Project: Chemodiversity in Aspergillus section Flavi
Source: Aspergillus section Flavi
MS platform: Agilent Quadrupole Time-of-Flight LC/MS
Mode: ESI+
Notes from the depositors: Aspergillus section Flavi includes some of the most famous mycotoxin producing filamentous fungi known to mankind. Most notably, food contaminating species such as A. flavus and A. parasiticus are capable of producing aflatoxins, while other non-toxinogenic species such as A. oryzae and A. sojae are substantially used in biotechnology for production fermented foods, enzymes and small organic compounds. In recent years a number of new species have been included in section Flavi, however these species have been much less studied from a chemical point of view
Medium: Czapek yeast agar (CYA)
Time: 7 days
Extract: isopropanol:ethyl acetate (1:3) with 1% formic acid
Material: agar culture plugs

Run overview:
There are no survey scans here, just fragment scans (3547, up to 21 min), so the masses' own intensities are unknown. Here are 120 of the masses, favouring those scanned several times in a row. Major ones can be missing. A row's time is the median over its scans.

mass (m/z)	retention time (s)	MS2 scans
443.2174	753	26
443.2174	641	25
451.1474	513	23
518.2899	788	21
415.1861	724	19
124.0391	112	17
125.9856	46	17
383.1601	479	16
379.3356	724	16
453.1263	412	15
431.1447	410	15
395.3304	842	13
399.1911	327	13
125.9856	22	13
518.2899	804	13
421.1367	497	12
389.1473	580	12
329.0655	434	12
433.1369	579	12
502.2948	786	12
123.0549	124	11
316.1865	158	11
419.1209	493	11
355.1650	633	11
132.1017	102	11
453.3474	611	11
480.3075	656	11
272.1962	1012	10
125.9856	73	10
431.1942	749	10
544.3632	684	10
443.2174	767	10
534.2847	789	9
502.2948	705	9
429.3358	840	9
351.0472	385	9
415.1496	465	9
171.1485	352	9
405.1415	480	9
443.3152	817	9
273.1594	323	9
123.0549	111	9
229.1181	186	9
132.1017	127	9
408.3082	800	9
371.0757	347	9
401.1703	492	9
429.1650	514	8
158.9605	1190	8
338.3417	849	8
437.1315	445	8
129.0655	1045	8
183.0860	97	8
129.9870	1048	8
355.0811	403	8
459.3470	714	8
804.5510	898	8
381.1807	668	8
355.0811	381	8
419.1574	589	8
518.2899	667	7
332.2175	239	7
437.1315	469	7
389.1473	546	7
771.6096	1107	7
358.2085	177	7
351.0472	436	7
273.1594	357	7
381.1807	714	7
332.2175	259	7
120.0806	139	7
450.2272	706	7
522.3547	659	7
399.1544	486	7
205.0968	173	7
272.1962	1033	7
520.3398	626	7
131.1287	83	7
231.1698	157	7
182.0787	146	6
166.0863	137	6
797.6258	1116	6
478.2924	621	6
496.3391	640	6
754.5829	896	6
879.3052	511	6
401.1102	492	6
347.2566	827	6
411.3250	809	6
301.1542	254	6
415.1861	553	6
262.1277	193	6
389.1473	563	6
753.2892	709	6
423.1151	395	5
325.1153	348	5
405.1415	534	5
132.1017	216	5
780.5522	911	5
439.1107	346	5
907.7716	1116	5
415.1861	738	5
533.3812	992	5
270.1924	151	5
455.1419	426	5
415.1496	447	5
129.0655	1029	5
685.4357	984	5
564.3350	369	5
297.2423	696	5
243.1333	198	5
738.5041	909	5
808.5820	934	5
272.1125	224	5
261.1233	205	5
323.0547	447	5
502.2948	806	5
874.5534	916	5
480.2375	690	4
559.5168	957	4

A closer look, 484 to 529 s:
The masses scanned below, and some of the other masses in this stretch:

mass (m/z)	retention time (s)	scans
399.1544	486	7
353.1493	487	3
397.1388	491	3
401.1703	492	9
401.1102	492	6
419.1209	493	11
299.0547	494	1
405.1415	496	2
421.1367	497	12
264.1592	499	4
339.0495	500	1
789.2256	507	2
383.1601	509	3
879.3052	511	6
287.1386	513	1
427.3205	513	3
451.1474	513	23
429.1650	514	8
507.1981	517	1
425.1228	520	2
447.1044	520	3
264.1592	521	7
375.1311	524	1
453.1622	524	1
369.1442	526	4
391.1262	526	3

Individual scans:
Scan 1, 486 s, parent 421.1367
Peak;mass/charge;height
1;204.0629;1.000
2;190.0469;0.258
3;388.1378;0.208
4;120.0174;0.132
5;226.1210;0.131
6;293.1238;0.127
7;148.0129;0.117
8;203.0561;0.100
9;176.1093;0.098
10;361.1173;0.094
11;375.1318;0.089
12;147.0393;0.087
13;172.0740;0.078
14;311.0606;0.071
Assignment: C21H22N2NaO6+; most likely C21H22N2O6 as [M+Na]+. No structure assigned. This scan alone may not settle the call. (p = 0.84).
Assigned peaks:
- 375.1318 C20H20N2NaO4+
- 361.1173 C21H17N2O4+
- 226.1210 C13H17NNaO+
- 204.0629 C9H11NNaO3+
- 190.0469 C8H9NNaO3+
- 172.0740 C9H11NNaO+
- 148.0129 C6H5NaO3+•
- 147.0393 C4H7N2O4+

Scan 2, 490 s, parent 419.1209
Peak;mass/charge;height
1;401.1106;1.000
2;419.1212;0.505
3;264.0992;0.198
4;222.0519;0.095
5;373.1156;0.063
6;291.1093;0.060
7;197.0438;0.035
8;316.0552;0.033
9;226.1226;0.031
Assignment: C21H20N2NaO6+; most likely C21H20N2O6 as [M+Na]+. No structure assigned. Another ion of the same compound would help confirm this. (p = 0.86).
Assigned peaks:
- 419.1212 C21H20N2NaO6+ (precursor)
- 401.1106 C21H18N2NaO5+
- 373.1156 C20H18N2NaO4+
- 291.1093 C16H16N2NaO2+
- 264.0992 C15H15NNaO2+
- 222.0519 C12H9NNaO2+

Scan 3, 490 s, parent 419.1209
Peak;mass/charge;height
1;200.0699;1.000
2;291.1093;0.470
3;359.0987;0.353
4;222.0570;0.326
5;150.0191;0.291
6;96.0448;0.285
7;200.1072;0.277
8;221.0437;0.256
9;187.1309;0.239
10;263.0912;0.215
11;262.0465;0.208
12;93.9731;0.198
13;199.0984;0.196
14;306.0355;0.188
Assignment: C21H20N2NaO6+; most likely C21H20N2O6 as [M+Na]+. No structure assigned. Another ion of the same compound would help confirm this. (p = 0.86).
Assigned peaks:
- 359.0987 C19H16N2NaO4+
- 306.0355 C15H9NNaO5+
- 291.1093 C16H16N2NaO2+
- 263.0912 C14H15O5+
- 262.0465 C14H9NNaO3+
- 221.0437 C11H9O5+
- 200.1072 C13H14NO+
- 200.0699 C12H10NO2+
- 199.0984 C13H13NO+•
- 150.0191 C7H4NO3+
- 96.0448 C5H6NO+

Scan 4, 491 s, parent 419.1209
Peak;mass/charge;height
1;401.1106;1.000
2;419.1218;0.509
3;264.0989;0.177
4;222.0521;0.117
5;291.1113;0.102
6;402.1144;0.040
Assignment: C21H20N2NaO6+; most likely C21H20N2O6 as [M+Na]+. No structure assigned. Another ion of the same compound would help confirm this. (p = 0.86).
Assigned peaks:
- 419.1218 C21H20N2NaO6+ (precursor)
- 401.1106 C21H18N2NaO5+
- 264.0989 C15H15NNaO2+
- 222.0521 C12H9NNaO2+

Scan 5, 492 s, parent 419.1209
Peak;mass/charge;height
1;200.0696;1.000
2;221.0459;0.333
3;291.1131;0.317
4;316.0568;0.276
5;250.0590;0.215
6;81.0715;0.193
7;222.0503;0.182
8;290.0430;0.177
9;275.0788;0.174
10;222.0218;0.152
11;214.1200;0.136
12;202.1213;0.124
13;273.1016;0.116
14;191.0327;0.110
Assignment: C21H20N2NaO6+; most likely C21H20N2O6 as [M+Na]+. No structure assigned. Another ion of the same compound would help confirm this. (p = 0.86).
Assigned peaks:
- 316.0568 C17H11NNaO4+
- 291.1131 C18H15N2O2+
- 290.0430 C15H9NNaO4+
- 275.0788 C15H12N2NaO2+
- 273.1016 C18H13N2O+
- 222.0503 C9H11NaO5+•
- 200.0696 C12H10NO2+
- 191.0327 C10H7O4+

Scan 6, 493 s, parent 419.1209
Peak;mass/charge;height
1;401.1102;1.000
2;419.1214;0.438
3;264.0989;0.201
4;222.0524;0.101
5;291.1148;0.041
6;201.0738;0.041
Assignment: C21H20N2NaO6+; most likely C21H20N2O6 as [M+Na]+. No structure assigned. Another ion of the same compound would help confirm this. (p = 0.86).
Assigned peaks:
- 419.1214 C21H20N2NaO6+ (precursor)
- 401.1102 C21H18N2NaO5+
- 264.0989 C15H15NNaO2+
- 222.0524 C12H9NNaO2+

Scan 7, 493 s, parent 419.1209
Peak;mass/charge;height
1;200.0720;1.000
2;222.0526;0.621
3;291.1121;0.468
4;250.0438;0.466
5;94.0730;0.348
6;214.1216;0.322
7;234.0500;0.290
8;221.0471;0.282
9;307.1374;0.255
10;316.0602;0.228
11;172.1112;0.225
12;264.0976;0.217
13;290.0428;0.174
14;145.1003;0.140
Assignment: C21H20N2NaO6+; most likely C21H20N2O6 as [M+Na]+. No structure assigned. Another ion of the same compound would help confirm this. (p = 0.86).
Assigned peaks:
- 316.0602 C19H10NO4+
- 291.1121 C18H15N2O2+
- 290.0428 C15H9NNaO4+
- 250.0438 C10H11NaO6+•
- 234.0500 C10H11NaO5+•
- 222.0526 C12H9NNaO2+
- 214.1216 C14H16NO+
- 172.1112 C12H14N+
- 145.1003 C11H13+

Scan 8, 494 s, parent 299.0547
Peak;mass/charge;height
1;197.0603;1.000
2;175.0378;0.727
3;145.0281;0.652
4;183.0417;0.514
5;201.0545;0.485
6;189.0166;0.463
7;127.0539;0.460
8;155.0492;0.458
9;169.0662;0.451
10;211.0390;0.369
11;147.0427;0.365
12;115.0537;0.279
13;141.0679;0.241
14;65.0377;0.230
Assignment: Ion formula C16H11O6+; adduct and structure open. (p = 0.99).
Assigned peaks:
- 211.0390 C13H7O3+
- 201.0545 C12H9O3+
- 197.0603 C13H9O2+
- 175.0378 C10H7O3+
- 155.0492 C11H7O+
- 145.0281 C9H5O2+
- 127.0539 C10H7+
- 115.0537 C9H7+
- 65.0377 C5H5+

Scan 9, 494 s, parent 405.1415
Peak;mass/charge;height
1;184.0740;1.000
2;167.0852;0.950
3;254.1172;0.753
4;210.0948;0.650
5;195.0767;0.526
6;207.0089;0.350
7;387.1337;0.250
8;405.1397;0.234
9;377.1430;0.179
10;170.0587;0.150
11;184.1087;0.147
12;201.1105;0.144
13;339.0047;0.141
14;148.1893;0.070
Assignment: Formula only (level 4): C16H17FN8O4, [M+H]+.
Assigned peaks:
- 405.1397 C16H18FN8O4+ (precursor)
- 387.1337 C16H16FN8O3+

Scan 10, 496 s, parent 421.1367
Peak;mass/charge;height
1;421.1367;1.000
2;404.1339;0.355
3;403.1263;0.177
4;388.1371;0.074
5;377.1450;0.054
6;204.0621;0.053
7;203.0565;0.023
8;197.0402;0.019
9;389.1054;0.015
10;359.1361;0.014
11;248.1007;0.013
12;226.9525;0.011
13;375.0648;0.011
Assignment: C21H22N2NaO6+; most likely C21H22N2O6 as [M+Na]+. No structure assigned. (p = 0.94).
Structure candidates for C21H22N2O6 [M+Na]+, most likely first:
- 0.13 COc1ccc2c(c1)N(O)C(=O)C21CC2N=C(C(C)=CC(=O)O)C3CC1OCC23 (in silico)
- 0.07 COc1cc(OC)c2c(c1)C13CC4C(COC1=N2)C1CC3[N+]4([O-])CC1=CC(=O)O (in silico)
- 0.80 not listed
Assigned peaks:
- 421.1367 C21H22N2NaO6+ (precursor)
- 404.1339 C21H21N2NaO5+•
- 403.1263 C21H20N2NaO5+
- 377.1450 C20H22N2NaO4+
- 204.0621 C9H11NNaO3+

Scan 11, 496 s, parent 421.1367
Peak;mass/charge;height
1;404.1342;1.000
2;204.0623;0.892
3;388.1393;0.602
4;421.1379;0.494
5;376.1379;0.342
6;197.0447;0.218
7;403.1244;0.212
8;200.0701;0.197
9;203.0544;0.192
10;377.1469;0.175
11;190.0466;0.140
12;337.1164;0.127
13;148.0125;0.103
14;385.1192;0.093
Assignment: C21H22N2NaO6+; most likely C21H22N2O6 as [M+Na]+. No structure assigned. This scan alone may not settle the call. (p = 0.89).
Structure candidates for C21H22N2O6 [M+Na]+, most likely first:
- 0.11 COc1ccc2c(c1)N(O)C(=O)C21CC2N=C(C(C)=CC(=O)O)C3CC1OCC23 (in silico)
- 0.07 COc1cc(OC)c2c(c1)C13CC4C(COC1=N2)C1CC3[N+]4([O-])CC1=CC(=O)O (in silico)
- 0.82 not listed
Assigned peaks:
- 421.1379 C21H22N2NaO6+ (precursor)
- 404.1342 C21H21N2NaO5+•
- 403.1244 C21H20N2NaO5+
- 377.1469 C20H22N2NaO4+
- 376.1379 C20H21N2NaO4+•
- 204.0623 C9H11NNaO3+
- 203.0544 C8H11O6+
- 200.0701 C12H10NO2+
- 197.0447 C9H9O5+
- 190.0466 C8H9NNaO3+
- 148.0125 C6H5NaO3+•

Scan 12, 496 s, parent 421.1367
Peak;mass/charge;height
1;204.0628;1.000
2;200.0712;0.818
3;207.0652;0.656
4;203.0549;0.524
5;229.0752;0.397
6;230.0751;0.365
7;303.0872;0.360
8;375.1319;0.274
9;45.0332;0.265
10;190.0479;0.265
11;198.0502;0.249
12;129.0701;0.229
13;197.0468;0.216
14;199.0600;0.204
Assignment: C21H22N2NaO6+; most likely C21H22N2O6 as [M+Na]+. No structure assigned. This scan alone may not settle the call. (p = 0.89).
Structure candidates for C21H22N2O6 [M+Na]+, most likely first:
- 0.11 COc1ccc2c(c1)N(O)C(=O)C21CC2N=C(C(C)=CC(=O)O)C3CC1OCC23 (in silico)
- 0.07 COc1cc(OC)c2c(c1)C13CC4C(COC1=N2)C1CC3[N+]4([O-])CC1=CC(=O)O (in silico)
- 0.82 not listed
Assigned peaks:
- 375.1319 C20H20N2NaO4+
- 303.0872 C16H15O6+
- 229.0752 C16H9N2+
- 207.0652 C11H11O4+
- 204.0628 C9H11NNaO3+
- 203.0549 C8H11O6+
- 200.0712 C12H10NO2+
- 199.0600 C9H11O5+
- 197.0468 C12H7NO2+•
- 190.0479 C8H9NNaO3+
- 129.0701 C10H9+
- 45.0332 C2H5O+

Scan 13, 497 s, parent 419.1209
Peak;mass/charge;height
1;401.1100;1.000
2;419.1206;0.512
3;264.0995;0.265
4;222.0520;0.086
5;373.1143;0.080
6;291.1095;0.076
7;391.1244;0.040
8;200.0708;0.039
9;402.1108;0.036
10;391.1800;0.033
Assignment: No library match. Formula candidates: C18H24KN2O7+, score 0.41; C21H20N2NaO6+, score 0.21; C18H19N4O8+, score 0.14. Precursor loses H2O to 401.1100.

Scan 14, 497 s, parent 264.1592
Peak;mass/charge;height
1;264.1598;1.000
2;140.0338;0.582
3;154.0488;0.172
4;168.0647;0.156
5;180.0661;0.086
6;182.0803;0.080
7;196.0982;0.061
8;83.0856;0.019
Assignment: C15H22NO3+; most likely C15H21NO3 as [M+H]+. No structure assigned. (p = 0.96).
Structure candidates for C15H21NO3 [M+H]+, most likely first:
- 0.38 Pyridoxatin, C=CC1CC(C)CC(C)C1c1c(O)ccn(O)c1=O
- 0.11 CC1CCC2C(C1)c1c(ccn(O)c1=O)OC2(C)C
- 0.07 C=C(C)C1CCC(C)CC1c1c(O)ccn(O)c1=O
- 0.05 CC1CC(C)C2c3c(ccn(O)c3=O)OC(C)C2C1 (in silico)
- 0.39 not listed
Assigned peaks:
- 264.1598 C15H22NO3+ (precursor)
- 182.0803 C9H12NO3+
- 180.0661 C9H10NO3+
- 168.0647 C8H10NO3+
- 154.0488 C7H8NO3+
- 140.0338 C6H6NO3+

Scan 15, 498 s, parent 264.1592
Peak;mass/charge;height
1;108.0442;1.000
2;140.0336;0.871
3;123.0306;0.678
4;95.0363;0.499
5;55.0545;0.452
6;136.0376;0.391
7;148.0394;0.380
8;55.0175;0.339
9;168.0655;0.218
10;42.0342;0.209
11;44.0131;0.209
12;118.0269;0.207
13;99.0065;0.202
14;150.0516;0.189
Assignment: C15H22NO3+; most likely C15H21NO3 as [M+H]+. No structure assigned. (p = 0.92).
Structure candidates for C15H21NO3 [M+H]+, most likely first:
- 0.48 Pyridoxatin, C=CC1CC(C)CC(C)C1c1c(O)ccn(O)c1=O
- 0.06 C=C(C)C1CCC(C)CC1c1c(O)ccn(O)c1=O
- 0.06 CC1CCC2C(C1)c1c(ccn(O)c1=O)OC2(C)C
- 0.40 not listed
Assigned peaks:
- 168.0655 C8H10NO3+
- 148.0394 C8H6NO2+
- 140.0336 C6H6NO3+
- 123.0306 C6H5NO2+•
- 108.0442 C6H6NO+
- 95.0363 C5H5NO+•
- 55.0545 C4H7+
- 55.0175 C3H3O+
- 44.0131 CH2NO+
- 42.0342 C2H4N+

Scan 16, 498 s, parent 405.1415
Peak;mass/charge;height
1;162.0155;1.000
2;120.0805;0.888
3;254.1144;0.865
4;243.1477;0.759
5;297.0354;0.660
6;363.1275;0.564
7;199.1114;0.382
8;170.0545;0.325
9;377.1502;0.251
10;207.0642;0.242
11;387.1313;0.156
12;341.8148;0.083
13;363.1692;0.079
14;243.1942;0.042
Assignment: C21H22N2NaO5+; most likely C21H22N2O5 as [M+Na]+. No structure assigned. Another ion of the same compound would help confirm this. (p = 0.88).
Assigned peaks:
- 387.1313 C21H20N2NaO4+
- 254.1144 C14H17NNaO2+
- 243.1477 C15H19N2O+
- 207.0642 C11H11O4+
- 199.1114 C14H15O+
- 162.0155 C6H5NNaO3+
- 120.0805 C8H10N+

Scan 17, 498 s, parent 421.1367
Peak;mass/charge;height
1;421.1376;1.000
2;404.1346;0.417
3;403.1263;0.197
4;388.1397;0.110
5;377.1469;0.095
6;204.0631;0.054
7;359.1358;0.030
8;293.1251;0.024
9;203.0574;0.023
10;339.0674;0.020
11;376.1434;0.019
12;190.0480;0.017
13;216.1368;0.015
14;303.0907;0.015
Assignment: C21H22N2NaO6+; most likely C21H22N2O6 as [M+Na]+. No structure assigned. (p = 0.94).
Structure candidates for C21H22N2O6 [M+Na]+, most likely first:
- 0.13 COc1ccc2c(c1)N(O)C(=O)C21CC2N=C(C(C)=CC(=O)O)C3CC1OCC23 (in silico)
- 0.07 COc1cc(OC)c2c(c1)C13CC4C(COC1=N2)C1CC3[N+]4([O-])CC1=CC(=O)O (in silico)
- 0.80 not listed
Assigned peaks:
- 421.1376 C21H22N2NaO6+ (precursor)
- 404.1346 C21H21N2NaO5+•
- 403.1263 C21H20N2NaO5+
- 377.1469 C20H22N2NaO4+
- 359.1358 C20H20N2NaO3+
- 293.1251 C16H18N2NaO2+
- 204.0631 C9H11NNaO3+
- 203.0574 C12H8N2Na+
- 190.0480 C8H9NNaO3+

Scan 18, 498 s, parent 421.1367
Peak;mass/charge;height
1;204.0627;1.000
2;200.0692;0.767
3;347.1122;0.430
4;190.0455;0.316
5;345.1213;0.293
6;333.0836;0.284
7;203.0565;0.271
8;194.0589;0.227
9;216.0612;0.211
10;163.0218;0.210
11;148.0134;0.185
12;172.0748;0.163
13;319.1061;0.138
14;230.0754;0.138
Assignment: C21H22N2NaO6+; most likely C21H22N2O6 as [M+Na]+. No structure assigned. This scan alone may not settle the call. (p = 0.89).
Structure candidates for C21H22N2O6 [M+Na]+, most likely first:
- 0.11 COc1ccc2c(c1)N(O)C(=O)C21CC2N=C(C(C)=CC(=O)O)C3CC1OCC23 (in silico)
- 0.07 COc1cc(OC)c2c(c1)C13CC4C(COC1=N2)C1CC3[N+]4([O-])CC1=CC(=O)O (in silico)
- 0.82 not listed
Assigned peaks:
- 347.1122 C19H18NNaO4+•
- 333.0836 C17H14N2NaO4+
- 204.0627 C9H11NNaO3+
- 203.0565 C11H9NO3+•
- 194.0589 C13H8NO+
- 172.0748 C11H10NO+
- 163.0218 C3H8NaO6+
- 148.0134 C6H5NaO3+•

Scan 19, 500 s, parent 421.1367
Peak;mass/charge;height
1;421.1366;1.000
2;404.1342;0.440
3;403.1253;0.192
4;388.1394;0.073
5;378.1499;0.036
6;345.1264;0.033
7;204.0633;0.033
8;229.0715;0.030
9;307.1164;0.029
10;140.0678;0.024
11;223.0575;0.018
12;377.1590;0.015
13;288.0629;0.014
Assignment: C21H22N2NaO6+; most likely C21H22N2O6 as [M+Na]+. No structure assigned. (p = 0.91).
Structure candidates for C21H22N2O6 [M+Na]+, most likely first:
- 0.13 COc1ccc2c(c1)N(O)C(=O)C21CC2N=C(C(C)=CC(=O)O)C3CC1OCC23 (in silico)
- 0.07 COc1cc(OC)c2c(c1)C13CC4C(COC1=N2)C1CC3[N+]4([O-])CC1=CC(=O)O (in silico)
- 0.80 not listed
Assigned peaks:
- 421.1366 C21H22N2NaO6+ (precursor)
- 404.1342 C21H21N2NaO5+•
- 403.1253 C21H20N2NaO5+
- 307.1164 C16H19O6+
- 223.0575 C9H12NaO5+
- 204.0633 C9H11NNaO3+
- 140.0678 C5H11NNaO2+

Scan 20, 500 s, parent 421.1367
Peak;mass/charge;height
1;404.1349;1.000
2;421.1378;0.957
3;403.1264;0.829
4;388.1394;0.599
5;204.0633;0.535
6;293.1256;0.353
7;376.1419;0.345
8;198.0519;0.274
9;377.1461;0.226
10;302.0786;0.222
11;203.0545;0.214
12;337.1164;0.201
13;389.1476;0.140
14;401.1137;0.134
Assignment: C21H22N2NaO6+; most likely C21H22N2O6 as [M+Na]+. No structure assigned. This scan alone may not settle the call. (p = 0.89).
Structure candidates for C21H22N2O6 [M+Na]+, most likely first:
- 0.11 COc1ccc2c(c1)N(O)C(=O)C21CC2N=C(C(C)=CC(=O)O)C3CC1OCC23 (in silico)
- 0.07 COc1cc(OC)c2c(c1)C13CC4C(COC1=N2)C1CC3[N+]4([O-])CC1=CC(=O)O (in silico)
- 0.82 not listed
Assigned peaks:
- 421.1378 C21H22N2NaO6+ (precursor)
- 404.1349 C21H21N2NaO5+•
- 403.1264 C21H20N2NaO5+
- 377.1461 C20H22N2NaO4+
- 302.0786 C17H13NNaO3+
- 293.1256 C16H18N2NaO2+
- 204.0633 C9H11NNaO3+
- 203.0545 C8H11O6+
- 198.0519 C10H9NNaO2+

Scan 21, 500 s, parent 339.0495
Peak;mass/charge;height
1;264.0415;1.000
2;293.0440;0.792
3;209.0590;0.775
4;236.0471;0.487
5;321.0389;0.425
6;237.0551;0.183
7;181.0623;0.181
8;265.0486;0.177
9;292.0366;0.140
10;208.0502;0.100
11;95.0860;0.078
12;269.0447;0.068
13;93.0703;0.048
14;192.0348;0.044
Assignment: C18H11O7+; most likely C18H10O7 as [M+H]+. No structure assigned. (p = 0.95).
Assigned peaks:
- 293.0440 C17H9O5+
- 269.0447 C15H9O5+
- 265.0486 C16H9O4+
- 237.0551 C15H9O3+
- 236.0471 C15H8O3+•
- 209.0590 C14H9O2+

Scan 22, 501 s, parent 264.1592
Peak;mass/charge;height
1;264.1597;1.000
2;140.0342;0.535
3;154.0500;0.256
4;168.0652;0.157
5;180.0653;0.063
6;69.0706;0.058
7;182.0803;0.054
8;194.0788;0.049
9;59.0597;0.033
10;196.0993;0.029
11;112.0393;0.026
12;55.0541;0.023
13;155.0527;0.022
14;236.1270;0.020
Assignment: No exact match. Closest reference: 2-hydroxy-6,6a,8,10-tetramethyl-6,7,8,9,10,10a-hexahydroisochromeno[4,3-c]pyridin-1-one, CC1CC(C)C2c3c(ccn(O)c3=O)OC(C)C2(C)C1 ([M+H]+ 278.1751), shifted by -14.0157 (-CH2). Formula C15H21NO3, [M+H]+. Suggests one CH2 fewer (demethylated form or lower homolog). The scaffold is a hypothesis.
Assigned peaks:
- 264.1597 C15H22NO3+ (precursor)
- 182.0803 C9H12NO3+
- 180.0653 C9H10NO3+
- 168.0652 C8H10NO3+
- 154.0500 C7H8NO3+
- 140.0342 C6H6NO3+

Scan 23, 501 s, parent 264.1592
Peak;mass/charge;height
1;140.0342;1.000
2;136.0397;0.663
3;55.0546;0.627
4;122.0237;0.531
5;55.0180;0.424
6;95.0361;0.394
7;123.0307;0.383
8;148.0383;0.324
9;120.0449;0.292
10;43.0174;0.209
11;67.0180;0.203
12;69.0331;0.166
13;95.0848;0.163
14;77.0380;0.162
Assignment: C15H22NO3+; most likely C15H21NO3 as [M+H]+. No structure assigned. (p = 0.93).
Structure candidates for C15H21NO3 [M+H]+, most likely first:
- 0.48 Pyridoxatin, C=CC1CC(C)CC(C)C1c1c(O)ccn(O)c1=O
- 0.06 C=C(C)C1CCC(C)CC1c1c(O)ccn(O)c1=O
- 0.06 CC1CCC2C(C1)c1c(ccn(O)c1=O)OC2(C)C
- 0.40 not listed
Assigned peaks:
- 148.0383 C8H6NO2+
- 140.0342 C6H6NO3+
- 136.0397 C7H6NO2+
- 123.0307 C6H5NO2+•
- 122.0237 C6H4NO2+
- 120.0449 C7H6NO+
- 95.0848 C7H11+
- 95.0361 C5H5NO+•
- 77.0380 C6H5+
- 69.0331 C4H5O+
- 67.0180 C4H3O+
- 55.0546 C4H7+
- 55.0180 C3H3O+
- 43.0174 C2H3O+

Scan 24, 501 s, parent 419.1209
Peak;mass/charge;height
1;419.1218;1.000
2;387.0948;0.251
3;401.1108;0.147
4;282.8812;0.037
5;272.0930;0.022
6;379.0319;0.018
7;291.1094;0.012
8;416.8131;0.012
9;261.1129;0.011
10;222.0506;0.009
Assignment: Ion formula probably C21H20N2NaO6+. May be an in-source fragment. (p = 0.73).
Assigned peaks:
- 419.1218 C21H20N2NaO6+ (precursor)
- 401.1108 C21H18N2NaO5+
- 387.0948 C20H16N2NaO5+
- 291.1094 C16H16N2NaO2+
- 261.1129 C15H17O4+

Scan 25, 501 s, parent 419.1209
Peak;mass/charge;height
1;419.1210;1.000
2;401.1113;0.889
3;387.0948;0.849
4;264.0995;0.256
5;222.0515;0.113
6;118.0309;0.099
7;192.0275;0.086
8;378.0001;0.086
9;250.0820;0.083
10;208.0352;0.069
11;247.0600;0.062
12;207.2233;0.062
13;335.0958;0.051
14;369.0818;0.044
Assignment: Ion formula probably C21H20N2NaO6+. (p = 0.54).
Assigned peaks:
- 419.1210 C21H20N2NaO6+ (precursor)
- 401.1113 C21H18N2NaO5+
- 387.0948 C20H16N2NaO5+
- 264.0995 C15H15NNaO2+
- 247.0600 C13H11O5+
- 222.0515 C12H9NNaO2+

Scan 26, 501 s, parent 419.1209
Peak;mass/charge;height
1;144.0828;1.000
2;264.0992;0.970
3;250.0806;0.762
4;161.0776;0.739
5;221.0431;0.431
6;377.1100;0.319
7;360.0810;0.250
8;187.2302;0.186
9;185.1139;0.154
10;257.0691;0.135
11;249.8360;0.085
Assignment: Ion formula probably C21H20N2NaO6+. May be an in-source fragment.

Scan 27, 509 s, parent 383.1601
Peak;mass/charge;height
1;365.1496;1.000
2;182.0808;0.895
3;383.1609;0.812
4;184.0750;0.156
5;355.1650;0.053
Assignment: C21H23N2O5+; most likely C21H22N2O5 as [M+H]+. No structure assigned. (p = 0.86).
Structure candidates for C21H22N2O5 [M+H]+, most likely first:
- 0.50 3-hydroxysperadine A, CC(O)=C1C(=O)C2C3C(Cc4cccc5c4C3(O)C(=O)N5C)C(C)(C)N2C1=O
- 0.50 not listed
Assigned peaks:
- 383.1609 C21H23N2O5+ (precursor)
- 365.1496 C21H21N2O4+
- 355.1650 C20H23N2O4+
- 184.0750 C12H10NO+
- 182.0808 C9H12NO3+

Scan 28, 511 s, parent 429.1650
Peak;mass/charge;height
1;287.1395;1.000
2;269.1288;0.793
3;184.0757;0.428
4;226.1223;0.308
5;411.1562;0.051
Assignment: Level 4: C22H24N2O7 | [M+H]+.
Assigned peaks:
- 411.1562 C22H23N2O6+
- 287.1395 C16H19N2O3+
- 269.1288 C16H17N2O2+
- 226.1223 C15H16NO+
- 184.0757 C12H10NO+

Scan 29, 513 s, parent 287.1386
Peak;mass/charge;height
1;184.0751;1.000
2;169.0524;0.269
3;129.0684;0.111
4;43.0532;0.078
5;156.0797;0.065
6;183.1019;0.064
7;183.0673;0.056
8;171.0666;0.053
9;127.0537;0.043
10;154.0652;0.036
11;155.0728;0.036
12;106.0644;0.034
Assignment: The ion is best explained as C16H19N2O3+.
Assigned peaks:
- 184.0751 C12H10NO+
- 183.1019 C10H15O3+
- 169.0524 C11H7NO+•
- 156.0797 C11H10N+
- 127.0537 C10H7+

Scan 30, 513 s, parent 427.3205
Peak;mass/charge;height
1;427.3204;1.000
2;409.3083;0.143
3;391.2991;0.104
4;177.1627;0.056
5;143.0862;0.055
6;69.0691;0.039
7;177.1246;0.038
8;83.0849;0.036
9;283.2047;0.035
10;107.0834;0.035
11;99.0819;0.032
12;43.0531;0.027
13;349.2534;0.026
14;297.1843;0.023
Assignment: Ion formula C28H43O3+; adduct and structure open. (p = 0.95).
Assigned peaks:
- 427.3204 C28H43O3+ (precursor)
- 409.3083 C28H41O2+
- 391.2991 C28H39O+
- 349.2534 C25H33O+
- 297.1843 C20H25O2+
- 283.2047 C20H27O+
- 177.1627 C13H21+
- 143.0862 C11H11+
- 83.0849 C6H11+
- 69.0691 C5H9+

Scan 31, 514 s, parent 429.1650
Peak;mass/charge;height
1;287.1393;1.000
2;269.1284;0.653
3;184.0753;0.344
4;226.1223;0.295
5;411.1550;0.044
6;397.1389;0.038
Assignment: Level 4: C22H24N2O7 | [M+H]+.
Assigned peaks:
- 411.1550 C22H23N2O6+
- 287.1393 C16H19N2O3+
- 269.1284 C16H17N2O2+
- 226.1223 C15H16NO+
- 184.0753 C12H10NO+

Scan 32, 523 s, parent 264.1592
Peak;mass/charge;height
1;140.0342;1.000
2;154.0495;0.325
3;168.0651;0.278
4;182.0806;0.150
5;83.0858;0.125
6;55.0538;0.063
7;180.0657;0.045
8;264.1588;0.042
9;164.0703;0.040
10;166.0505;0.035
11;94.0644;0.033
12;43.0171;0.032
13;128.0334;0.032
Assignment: C15H22NO3+; most likely C15H21NO3 as [M+H]+. No structure assigned. (p = 0.96).
Structure candidates for C15H21NO3 [M+H]+, most likely first:
- 0.38 Pyridoxatin, C=CC1CC(C)CC(C)C1c1c(O)ccn(O)c1=O
- 0.11 CC1CCC2C(C1)c1c(ccn(O)c1=O)OC2(C)C
- 0.07 C=C(C)C1CCC(C)CC1c1c(O)ccn(O)c1=O
- 0.05 CC1CC(C)C2c3c(ccn(O)c3=O)OC(C)C2C1 (in silico)
- 0.39 not listed
Assigned peaks:
- 264.1588 C15H22NO3+ (precursor)
- 182.0806 C9H12NO3+
- 180.0657 C9H10NO3+
- 168.0651 C8H10NO3+
- 164.0703 C9H10NO2+
- 154.0495 C7H8NO3+
- 140.0342 C6H6NO3+
- 83.0858 C6H11+
- 55.0538 C4H7+

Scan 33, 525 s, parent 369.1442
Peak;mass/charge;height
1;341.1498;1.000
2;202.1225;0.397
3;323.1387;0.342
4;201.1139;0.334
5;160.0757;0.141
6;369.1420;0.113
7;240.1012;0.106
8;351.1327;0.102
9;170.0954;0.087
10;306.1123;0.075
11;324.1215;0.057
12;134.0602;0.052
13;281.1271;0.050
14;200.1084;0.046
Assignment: C20H21N2O5+; most likely C20H20N2O5 as [M+H]+. No structure assigned. (p = 0.93).
Assigned peaks:
- 369.1420 C20H21N2O5+ (precursor)
- 351.1327 C20H19N2O4+
- 341.1498 C19H21N2O4+
- 324.1215 C19H18NO4+
- 323.1387 C19H19N2O3+
- 306.1123 C19H16NO3+
- 281.1271 C17H17N2O2+
- 240.1012 C15H14NO2+
- 202.1225 C13H16NO+
- 201.1139 C13H15NO+•
- 170.0954 C12H12N+
- 160.0757 C10H10NO+
- 134.0602 C8H8NO+

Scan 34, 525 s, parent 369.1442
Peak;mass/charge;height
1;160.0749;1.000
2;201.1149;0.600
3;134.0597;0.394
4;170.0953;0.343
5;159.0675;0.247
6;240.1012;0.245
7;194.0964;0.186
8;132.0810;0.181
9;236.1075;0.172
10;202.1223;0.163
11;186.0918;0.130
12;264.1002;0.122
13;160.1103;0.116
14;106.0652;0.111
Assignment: C20H21N2O5+; most likely C20H20N2O5 as [M+H]+. No structure assigned. (p = 0.77).
Assigned peaks:
- 240.1012 C15H14NO2+
- 236.1075 C16H14NO+
- 202.1223 C13H16NO+
- 201.1149 C13H15NO+•
- 194.0964 C14H12N+
- 186.0918 C12H12NO+
- 170.0953 C12H12N+
- 160.0749 C10H10NO+
- 159.0675 C10H9NO+•
- 134.0597 C8H8NO+
- 132.0810 C9H10N+
- 106.0652 C7H8N+

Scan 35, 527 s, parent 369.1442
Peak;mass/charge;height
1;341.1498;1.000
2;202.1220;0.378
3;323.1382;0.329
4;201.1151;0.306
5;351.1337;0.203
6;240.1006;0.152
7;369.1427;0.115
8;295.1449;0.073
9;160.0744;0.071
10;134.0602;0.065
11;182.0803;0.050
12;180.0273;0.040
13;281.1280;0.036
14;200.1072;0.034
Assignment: C20H21N2O5+; most likely C20H20N2O5 as [M+H]+. No structure assigned. (p = 0.94).
Assigned peaks:
- 369.1427 C20H21N2O5+ (precursor)
- 351.1337 C20H19N2O4+
- 341.1498 C19H21N2O4+
- 323.1382 C19H19N2O3+
- 295.1449 C18H19N2O2+
- 240.1006 C15H14NO2+
- 202.1220 C13H16NO+
- 201.1151 C13H15NO+•
- 182.0803 C9H12NO3+
- 134.0602 C8H8NO+

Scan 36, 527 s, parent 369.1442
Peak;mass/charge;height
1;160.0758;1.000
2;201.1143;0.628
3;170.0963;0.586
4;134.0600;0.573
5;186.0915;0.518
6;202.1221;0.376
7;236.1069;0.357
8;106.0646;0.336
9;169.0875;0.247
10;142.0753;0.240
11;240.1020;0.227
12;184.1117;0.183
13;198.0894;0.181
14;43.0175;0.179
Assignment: C20H21N2O5+; most likely C20H20N2O5 as [M+H]+. No structure assigned. (p = 0.75).
Assigned peaks:
- 240.1020 C15H14NO2+
- 236.1069 C16H14NO+
- 202.1221 C13H16NO+
- 201.1143 C13H15NO+•
- 198.0894 C10H14O4+•
- 186.0915 C12H12NO+
- 184.1117 C13H14N+
- 170.0963 C12H12N+
- 169.0875 C12H11N+•
- 160.0758 C10H10NO+
- 134.0600 C8H8NO+
- 106.0646 C7H8N+
- 43.0175 C2H3O+

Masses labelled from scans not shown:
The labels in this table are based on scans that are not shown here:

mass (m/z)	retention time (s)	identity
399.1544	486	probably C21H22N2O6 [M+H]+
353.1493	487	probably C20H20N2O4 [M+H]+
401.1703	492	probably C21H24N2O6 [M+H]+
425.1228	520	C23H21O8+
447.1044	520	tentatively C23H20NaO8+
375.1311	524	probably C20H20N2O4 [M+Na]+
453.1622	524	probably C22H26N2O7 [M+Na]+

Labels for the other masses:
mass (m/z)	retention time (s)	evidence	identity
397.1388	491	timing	probably [M+H]+ of the molecule that gives 419.1209 (C21H20N2O6)
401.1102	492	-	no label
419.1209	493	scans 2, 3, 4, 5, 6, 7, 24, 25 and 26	probably C21H20N2O6 [M+Na]+
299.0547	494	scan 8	C16H11O6+
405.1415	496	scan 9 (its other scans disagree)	probably C16H17FN8O4 [M+H]+
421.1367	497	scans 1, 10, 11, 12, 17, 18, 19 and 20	probably C21H22N2O6 [M+Na]+
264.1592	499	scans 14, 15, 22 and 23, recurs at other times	probably C15H21NO3 [M+H]+ (perhaps background, or a peak's tail)
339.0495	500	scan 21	probably C18H10O7 [M+H]+
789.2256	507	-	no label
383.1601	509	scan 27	probably C21H22N2O5 [M+H]+
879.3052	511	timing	probably [2M+Na]+ of the molecule that gives 429.1650 (C22H24N2O7)
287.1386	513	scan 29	C16H19N2O3+
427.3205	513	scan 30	C28H43O3+
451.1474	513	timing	probably [M+Na]+ of the molecule that gives 429.1650 (C22H24N2O7)
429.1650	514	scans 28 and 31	probably C22H24N2O7 [M+H]+
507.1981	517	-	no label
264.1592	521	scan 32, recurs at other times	probably C15H21NO3 [M+H]+ (perhaps background, or a peak's tail)
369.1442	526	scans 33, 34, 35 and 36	probably C20H20N2O5 [M+H]+
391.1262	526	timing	probably [M+Na]+ of the molecule that gives 369.1442 (C20H20N2O5)

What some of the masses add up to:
- At 493 s, 2 masses probably come from one molecule, C21H20N2O6: 419.1209 [M+Na]+ and 397.1388 [M+H]+.
- At 514 s, 3 masses probably come from one molecule, C22H24N2O7: 429.1650 [M+H]+, 451.1474 [M+Na]+ and 879.3052 [2M+Na]+.
- At 526 s, 2 masses probably come from one molecule, C20H20N2O5: 369.1442 [M+H]+ and 391.1262 [M+Na]+.